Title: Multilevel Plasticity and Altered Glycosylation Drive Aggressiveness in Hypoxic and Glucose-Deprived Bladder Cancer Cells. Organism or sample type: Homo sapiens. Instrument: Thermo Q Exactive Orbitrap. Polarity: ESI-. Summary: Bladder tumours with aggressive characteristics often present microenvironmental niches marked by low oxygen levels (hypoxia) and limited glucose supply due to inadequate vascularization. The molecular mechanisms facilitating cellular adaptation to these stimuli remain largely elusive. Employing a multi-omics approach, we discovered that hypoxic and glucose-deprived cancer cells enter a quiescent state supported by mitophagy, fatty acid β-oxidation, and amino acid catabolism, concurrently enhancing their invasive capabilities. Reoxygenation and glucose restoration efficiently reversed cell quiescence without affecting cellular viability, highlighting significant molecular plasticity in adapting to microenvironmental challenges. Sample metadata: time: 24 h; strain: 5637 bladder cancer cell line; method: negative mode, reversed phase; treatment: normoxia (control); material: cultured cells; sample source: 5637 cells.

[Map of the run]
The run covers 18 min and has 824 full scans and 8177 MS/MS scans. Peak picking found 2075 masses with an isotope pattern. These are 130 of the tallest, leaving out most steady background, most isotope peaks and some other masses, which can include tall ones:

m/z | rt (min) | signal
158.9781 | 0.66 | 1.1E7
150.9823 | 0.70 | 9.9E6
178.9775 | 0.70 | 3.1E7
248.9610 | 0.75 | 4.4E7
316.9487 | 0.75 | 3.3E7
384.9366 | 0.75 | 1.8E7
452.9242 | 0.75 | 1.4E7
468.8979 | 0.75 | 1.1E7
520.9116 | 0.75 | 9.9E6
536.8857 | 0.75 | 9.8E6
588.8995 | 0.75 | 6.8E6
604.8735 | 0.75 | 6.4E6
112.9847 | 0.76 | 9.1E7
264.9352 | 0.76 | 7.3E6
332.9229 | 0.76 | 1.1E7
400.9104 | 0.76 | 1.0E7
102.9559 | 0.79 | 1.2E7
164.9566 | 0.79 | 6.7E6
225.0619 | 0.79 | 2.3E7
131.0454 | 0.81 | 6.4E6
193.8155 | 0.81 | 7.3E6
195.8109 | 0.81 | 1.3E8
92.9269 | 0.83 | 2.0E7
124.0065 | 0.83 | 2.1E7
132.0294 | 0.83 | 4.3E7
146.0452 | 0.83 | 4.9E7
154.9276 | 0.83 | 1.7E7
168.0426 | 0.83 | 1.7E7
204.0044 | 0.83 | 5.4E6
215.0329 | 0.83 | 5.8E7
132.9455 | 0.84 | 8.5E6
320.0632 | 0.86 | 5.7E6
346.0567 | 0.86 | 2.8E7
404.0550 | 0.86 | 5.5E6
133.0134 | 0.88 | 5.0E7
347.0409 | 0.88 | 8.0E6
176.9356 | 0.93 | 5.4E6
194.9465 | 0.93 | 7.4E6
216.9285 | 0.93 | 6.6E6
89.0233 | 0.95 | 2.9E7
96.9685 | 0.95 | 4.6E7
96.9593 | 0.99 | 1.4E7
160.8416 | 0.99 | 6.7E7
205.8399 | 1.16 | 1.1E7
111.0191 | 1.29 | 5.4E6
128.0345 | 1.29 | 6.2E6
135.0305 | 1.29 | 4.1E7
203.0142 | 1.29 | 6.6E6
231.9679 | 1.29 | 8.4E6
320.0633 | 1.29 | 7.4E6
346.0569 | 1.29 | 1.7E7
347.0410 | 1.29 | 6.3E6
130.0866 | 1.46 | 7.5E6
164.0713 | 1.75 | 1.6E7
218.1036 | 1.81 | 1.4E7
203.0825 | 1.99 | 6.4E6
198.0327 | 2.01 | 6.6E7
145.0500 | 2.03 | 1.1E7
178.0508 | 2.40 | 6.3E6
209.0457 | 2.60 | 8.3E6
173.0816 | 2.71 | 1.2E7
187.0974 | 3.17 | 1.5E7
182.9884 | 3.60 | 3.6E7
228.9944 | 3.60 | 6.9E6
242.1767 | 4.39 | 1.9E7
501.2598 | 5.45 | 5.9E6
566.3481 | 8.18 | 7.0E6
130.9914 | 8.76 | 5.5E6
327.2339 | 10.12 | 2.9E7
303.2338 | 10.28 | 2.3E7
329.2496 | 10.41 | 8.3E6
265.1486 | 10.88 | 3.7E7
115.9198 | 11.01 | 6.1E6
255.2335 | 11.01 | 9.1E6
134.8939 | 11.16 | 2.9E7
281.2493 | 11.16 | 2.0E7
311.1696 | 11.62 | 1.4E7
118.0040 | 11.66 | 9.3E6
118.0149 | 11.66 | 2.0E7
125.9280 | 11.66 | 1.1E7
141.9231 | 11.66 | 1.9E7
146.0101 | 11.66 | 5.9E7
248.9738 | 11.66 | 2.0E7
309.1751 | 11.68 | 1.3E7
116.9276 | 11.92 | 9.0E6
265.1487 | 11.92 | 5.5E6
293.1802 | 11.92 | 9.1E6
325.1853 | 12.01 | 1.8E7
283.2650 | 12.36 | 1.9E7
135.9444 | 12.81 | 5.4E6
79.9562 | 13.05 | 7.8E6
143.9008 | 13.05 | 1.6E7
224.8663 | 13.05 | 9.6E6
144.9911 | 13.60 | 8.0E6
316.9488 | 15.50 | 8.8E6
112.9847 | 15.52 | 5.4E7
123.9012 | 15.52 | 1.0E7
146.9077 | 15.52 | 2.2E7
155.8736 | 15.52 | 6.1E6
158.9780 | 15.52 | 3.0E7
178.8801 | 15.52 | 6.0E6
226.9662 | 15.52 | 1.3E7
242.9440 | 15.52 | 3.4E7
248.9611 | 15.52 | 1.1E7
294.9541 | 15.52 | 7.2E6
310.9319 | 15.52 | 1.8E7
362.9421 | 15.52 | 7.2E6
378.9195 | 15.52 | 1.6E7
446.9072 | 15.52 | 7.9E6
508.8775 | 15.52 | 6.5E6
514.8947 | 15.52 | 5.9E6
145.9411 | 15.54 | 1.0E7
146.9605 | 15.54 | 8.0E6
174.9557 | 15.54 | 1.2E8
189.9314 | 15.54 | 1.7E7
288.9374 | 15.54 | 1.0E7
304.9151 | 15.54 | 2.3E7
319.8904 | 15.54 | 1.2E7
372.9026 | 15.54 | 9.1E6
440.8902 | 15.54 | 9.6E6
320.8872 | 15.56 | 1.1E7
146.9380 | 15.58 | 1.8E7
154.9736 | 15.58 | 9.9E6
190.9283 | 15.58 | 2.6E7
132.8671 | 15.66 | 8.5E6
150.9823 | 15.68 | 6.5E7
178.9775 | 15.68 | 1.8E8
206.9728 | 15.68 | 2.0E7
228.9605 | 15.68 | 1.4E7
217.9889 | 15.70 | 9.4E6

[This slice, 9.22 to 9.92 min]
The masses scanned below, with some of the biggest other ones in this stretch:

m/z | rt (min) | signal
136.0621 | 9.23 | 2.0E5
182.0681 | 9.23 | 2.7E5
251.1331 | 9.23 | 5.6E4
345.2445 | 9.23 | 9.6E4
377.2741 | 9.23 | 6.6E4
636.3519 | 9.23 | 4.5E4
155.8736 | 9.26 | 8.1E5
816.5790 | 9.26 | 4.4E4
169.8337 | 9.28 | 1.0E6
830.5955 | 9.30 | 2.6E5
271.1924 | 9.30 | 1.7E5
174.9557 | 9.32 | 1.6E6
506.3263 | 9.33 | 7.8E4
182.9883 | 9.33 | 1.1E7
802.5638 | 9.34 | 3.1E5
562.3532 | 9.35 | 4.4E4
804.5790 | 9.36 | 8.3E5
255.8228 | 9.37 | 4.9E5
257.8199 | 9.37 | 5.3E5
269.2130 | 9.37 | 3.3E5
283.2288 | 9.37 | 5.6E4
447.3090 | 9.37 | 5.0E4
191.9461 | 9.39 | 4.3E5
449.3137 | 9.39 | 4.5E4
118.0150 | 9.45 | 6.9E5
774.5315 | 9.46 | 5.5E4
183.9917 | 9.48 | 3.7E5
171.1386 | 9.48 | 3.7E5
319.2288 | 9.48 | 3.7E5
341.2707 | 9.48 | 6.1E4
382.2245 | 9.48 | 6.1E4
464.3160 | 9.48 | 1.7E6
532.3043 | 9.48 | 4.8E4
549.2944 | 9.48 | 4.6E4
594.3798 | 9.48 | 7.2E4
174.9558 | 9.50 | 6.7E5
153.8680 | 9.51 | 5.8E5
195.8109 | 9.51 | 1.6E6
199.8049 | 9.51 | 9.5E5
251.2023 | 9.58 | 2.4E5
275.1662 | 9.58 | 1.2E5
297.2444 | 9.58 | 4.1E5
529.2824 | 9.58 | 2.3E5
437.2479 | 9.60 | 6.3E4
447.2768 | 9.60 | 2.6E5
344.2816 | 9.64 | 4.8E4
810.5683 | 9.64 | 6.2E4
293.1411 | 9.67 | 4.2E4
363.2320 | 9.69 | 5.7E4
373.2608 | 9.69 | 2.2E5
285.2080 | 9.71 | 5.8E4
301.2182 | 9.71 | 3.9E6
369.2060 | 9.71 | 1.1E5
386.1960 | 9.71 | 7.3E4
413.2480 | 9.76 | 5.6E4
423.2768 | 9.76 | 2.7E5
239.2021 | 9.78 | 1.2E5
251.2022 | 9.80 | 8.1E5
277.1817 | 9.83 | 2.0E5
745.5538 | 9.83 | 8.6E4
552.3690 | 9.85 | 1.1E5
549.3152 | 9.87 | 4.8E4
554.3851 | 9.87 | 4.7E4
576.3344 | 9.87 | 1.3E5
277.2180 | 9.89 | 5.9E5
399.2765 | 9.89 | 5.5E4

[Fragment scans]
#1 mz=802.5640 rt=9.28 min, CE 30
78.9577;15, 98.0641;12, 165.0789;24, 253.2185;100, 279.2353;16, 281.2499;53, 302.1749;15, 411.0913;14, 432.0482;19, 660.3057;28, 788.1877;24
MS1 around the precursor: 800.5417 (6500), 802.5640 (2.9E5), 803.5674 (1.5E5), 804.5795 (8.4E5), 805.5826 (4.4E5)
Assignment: Best ion formula, uncertain: C43H81NO10P-.

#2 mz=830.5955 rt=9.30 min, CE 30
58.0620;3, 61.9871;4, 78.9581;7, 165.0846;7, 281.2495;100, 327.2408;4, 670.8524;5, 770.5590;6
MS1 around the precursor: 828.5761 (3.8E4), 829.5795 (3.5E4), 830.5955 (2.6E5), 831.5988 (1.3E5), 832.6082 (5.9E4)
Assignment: Best ion formula, uncertain: C45H85NO10P-. A better scan would help confirm this.

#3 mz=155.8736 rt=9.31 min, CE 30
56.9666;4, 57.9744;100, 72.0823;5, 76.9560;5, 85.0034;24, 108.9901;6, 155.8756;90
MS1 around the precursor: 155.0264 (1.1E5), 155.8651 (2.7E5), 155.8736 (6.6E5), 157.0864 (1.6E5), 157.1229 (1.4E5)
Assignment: Reads as inorganic or metal-containing ion. A better scan would help confirm this.

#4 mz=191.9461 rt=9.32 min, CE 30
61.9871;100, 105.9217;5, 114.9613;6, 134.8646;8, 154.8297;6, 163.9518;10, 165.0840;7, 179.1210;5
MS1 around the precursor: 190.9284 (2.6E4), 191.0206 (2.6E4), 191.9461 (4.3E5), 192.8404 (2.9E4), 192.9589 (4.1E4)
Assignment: Reads as inorganic or metal-containing ion. A better scan would help confirm this.

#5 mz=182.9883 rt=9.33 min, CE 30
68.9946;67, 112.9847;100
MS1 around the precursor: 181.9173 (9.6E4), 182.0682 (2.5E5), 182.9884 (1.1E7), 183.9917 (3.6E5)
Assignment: Best ion formula, uncertain: C3HF6O2-.
Peak formulas, by exact mass:
  112.9847 = C2F3O2- loss of CHF3
  68.9946 = CF3-

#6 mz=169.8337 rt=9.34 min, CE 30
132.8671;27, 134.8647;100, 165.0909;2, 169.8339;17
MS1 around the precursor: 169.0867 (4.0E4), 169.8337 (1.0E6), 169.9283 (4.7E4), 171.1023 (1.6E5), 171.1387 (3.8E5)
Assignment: Reads as inorganic or metal-containing ion.

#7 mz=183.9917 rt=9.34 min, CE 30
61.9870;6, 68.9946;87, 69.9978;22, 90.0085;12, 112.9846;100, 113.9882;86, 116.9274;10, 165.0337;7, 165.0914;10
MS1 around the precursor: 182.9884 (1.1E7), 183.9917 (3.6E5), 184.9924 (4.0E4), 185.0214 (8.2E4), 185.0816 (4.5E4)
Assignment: The ion is C3HF6O2-. What was isolated is the M+1 isotope of that ion.

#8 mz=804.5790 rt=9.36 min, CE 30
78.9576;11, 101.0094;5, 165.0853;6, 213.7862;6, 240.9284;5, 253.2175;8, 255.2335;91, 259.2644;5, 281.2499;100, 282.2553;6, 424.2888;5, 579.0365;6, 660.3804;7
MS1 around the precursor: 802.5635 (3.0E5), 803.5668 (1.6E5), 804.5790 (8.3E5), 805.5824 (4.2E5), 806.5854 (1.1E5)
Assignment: The ion is C43H83NO10P-. A better scan would help confirm this.

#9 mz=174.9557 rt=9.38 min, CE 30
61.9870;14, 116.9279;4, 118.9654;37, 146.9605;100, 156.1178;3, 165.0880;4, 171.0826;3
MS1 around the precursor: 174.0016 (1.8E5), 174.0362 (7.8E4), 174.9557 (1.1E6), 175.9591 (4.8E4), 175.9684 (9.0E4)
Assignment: Reads as inorganic or metal-containing ion.

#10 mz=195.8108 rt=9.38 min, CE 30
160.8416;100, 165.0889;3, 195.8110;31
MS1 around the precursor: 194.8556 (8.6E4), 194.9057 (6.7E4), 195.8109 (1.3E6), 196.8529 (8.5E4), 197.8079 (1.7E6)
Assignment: Reads as inorganic or metal-containing ion.

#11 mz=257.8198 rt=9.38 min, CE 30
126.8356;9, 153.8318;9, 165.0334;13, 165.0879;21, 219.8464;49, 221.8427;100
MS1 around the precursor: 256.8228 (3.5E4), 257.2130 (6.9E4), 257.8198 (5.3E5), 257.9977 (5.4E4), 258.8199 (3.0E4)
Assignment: Reads as inorganic or metal-containing ion.

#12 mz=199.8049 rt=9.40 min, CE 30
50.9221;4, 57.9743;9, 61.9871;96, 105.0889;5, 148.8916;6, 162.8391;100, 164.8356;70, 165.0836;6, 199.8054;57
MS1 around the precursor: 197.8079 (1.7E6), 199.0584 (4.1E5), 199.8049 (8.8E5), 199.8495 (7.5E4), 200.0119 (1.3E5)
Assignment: Reads as inorganic or metal-containing ion.

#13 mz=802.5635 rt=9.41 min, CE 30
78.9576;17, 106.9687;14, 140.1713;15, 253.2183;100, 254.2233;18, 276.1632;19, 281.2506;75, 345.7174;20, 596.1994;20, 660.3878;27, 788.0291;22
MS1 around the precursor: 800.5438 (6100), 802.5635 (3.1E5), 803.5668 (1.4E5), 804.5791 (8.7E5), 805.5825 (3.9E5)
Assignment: The ion is C43H81NO10P-.

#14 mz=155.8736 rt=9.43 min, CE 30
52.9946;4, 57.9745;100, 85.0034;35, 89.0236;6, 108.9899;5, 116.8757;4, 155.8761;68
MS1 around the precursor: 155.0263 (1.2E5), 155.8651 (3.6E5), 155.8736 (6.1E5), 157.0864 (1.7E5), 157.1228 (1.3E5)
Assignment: Reads as inorganic or metal-containing ion.

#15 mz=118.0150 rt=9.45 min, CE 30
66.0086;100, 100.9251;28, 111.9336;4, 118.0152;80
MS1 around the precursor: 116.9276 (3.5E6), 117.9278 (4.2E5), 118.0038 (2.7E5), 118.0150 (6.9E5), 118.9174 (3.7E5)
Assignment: Best ion formula, uncertain: C3H4NO4-. The spectrum may be mixed.

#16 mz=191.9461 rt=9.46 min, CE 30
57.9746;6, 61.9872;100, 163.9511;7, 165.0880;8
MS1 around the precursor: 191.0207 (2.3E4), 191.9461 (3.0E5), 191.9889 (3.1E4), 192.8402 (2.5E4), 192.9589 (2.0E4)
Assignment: Reads as inorganic or metal-containing ion.

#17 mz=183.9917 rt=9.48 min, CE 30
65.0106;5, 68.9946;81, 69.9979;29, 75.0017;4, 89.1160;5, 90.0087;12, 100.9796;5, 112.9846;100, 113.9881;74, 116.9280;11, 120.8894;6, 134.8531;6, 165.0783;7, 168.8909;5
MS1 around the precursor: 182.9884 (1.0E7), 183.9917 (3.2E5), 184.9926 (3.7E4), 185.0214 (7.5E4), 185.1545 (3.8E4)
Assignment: The ion is C3HF6O2-. Likely class: Organooxygen compounds. What was isolated is the M+1 isotope of that ion.

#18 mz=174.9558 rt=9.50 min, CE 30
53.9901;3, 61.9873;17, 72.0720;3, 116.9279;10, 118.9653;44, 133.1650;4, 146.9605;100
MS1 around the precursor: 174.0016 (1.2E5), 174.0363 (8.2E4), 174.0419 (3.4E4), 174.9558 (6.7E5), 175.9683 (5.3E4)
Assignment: Reads as inorganic or metal-containing ion.

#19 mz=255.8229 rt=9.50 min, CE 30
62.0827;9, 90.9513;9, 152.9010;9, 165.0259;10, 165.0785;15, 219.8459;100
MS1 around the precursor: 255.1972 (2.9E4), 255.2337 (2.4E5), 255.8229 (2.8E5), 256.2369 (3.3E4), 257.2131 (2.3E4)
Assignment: Reads as inorganic or metal-containing ion. The spectrum may be mixed.

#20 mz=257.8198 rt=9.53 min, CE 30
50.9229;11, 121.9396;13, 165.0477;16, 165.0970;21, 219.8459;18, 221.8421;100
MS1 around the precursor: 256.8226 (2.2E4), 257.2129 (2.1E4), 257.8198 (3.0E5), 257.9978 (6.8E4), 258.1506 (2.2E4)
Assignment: Reads as inorganic or metal-containing ion.

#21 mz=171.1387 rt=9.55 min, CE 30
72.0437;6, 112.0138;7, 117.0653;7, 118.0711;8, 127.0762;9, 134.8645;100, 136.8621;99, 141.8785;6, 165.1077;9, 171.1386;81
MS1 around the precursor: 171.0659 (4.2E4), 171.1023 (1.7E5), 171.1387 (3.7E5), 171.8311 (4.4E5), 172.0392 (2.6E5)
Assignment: Reads as inorganic or metal-containing ion. The spectrum may be mixed.

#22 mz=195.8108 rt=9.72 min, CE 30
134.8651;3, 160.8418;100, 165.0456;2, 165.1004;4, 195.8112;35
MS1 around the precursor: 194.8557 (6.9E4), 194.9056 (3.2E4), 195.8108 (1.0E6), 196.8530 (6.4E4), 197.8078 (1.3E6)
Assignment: Reads as inorganic or metal-containing ion.

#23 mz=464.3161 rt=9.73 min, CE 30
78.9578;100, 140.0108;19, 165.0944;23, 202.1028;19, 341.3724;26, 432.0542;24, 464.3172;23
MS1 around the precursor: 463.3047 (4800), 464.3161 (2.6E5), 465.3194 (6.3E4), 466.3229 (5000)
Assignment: Best ion formula, uncertain: C23H47NO6P-.
Peak formulas, by exact mass:
  140.0108 = C2H7NO4P-
  78.9578 = O3P-

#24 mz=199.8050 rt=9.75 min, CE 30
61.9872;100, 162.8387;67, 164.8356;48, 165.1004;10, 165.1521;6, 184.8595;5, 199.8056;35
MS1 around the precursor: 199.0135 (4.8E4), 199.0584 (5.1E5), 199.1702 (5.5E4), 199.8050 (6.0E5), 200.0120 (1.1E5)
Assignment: Reads as inorganic or metal-containing ion. The spectrum may be mixed.

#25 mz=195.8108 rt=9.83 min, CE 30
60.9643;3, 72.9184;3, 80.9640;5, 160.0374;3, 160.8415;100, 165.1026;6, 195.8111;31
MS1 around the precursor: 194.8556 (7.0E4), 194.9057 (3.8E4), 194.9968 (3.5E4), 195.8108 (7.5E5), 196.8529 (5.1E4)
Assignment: Reads as inorganic or metal-containing ion.

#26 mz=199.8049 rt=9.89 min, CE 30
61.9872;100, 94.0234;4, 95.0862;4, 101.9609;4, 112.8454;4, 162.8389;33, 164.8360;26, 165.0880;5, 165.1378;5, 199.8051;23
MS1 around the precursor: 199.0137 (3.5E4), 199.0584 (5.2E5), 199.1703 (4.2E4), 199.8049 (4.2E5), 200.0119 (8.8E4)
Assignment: Reads as inorganic or metal-containing ion. The spectrum may be mixed.

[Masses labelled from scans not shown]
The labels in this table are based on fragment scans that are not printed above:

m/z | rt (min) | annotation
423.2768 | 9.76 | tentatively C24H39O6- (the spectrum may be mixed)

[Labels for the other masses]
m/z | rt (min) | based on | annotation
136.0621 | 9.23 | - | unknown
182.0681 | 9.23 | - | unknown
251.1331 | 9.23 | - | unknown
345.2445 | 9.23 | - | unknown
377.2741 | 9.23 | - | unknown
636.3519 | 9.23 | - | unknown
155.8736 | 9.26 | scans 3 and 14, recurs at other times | probably an inorganic or metal-containing ion (perhaps background, or a peak's tail)
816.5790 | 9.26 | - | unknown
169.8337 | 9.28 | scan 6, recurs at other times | probably an inorganic or metal-containing ion (perhaps background, or a peak's tail)
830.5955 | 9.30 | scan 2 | tentatively C45H85NO10P-
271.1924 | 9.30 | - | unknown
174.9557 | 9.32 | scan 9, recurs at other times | probably an inorganic or metal-containing ion (perhaps background, or a peak's tail)
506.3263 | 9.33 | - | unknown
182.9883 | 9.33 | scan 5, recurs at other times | tentatively C3HF6O2- (perhaps background, or a peak's tail)
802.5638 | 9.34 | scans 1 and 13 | tentatively C43H81NO10P-
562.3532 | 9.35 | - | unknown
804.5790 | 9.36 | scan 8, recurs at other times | probably C43H83NO10P- (perhaps background, or a peak's tail)
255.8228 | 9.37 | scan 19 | probably an inorganic or metal-containing ion
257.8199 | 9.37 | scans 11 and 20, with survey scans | probably an isotope peak of 255.8228
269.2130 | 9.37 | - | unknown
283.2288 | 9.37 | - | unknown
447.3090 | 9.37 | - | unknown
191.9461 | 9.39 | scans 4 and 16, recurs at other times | probably an inorganic or metal-containing ion (perhaps background, or a peak's tail)
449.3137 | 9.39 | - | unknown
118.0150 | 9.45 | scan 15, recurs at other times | tentatively C3H4NO4- (the spectrum may be mixed) (perhaps background, or a peak's tail)
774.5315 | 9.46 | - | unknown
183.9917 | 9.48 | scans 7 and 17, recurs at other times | perhaps an isotope peak of C3HF6O2- (perhaps background, or a peak's tail)
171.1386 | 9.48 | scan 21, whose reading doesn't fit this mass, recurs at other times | unknown (perhaps background, or a peak's tail)
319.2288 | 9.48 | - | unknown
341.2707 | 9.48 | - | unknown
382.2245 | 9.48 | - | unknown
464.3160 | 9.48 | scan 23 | tentatively C23H47NO6P-
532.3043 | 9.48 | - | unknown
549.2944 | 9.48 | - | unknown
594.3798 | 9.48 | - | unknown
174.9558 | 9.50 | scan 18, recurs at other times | probably an inorganic or metal-containing ion (perhaps background, or a peak's tail)
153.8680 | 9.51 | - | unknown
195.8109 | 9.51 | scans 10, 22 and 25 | probably an inorganic or metal-containing ion
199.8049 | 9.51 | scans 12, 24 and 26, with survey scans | probably an isotope peak of 197.8079
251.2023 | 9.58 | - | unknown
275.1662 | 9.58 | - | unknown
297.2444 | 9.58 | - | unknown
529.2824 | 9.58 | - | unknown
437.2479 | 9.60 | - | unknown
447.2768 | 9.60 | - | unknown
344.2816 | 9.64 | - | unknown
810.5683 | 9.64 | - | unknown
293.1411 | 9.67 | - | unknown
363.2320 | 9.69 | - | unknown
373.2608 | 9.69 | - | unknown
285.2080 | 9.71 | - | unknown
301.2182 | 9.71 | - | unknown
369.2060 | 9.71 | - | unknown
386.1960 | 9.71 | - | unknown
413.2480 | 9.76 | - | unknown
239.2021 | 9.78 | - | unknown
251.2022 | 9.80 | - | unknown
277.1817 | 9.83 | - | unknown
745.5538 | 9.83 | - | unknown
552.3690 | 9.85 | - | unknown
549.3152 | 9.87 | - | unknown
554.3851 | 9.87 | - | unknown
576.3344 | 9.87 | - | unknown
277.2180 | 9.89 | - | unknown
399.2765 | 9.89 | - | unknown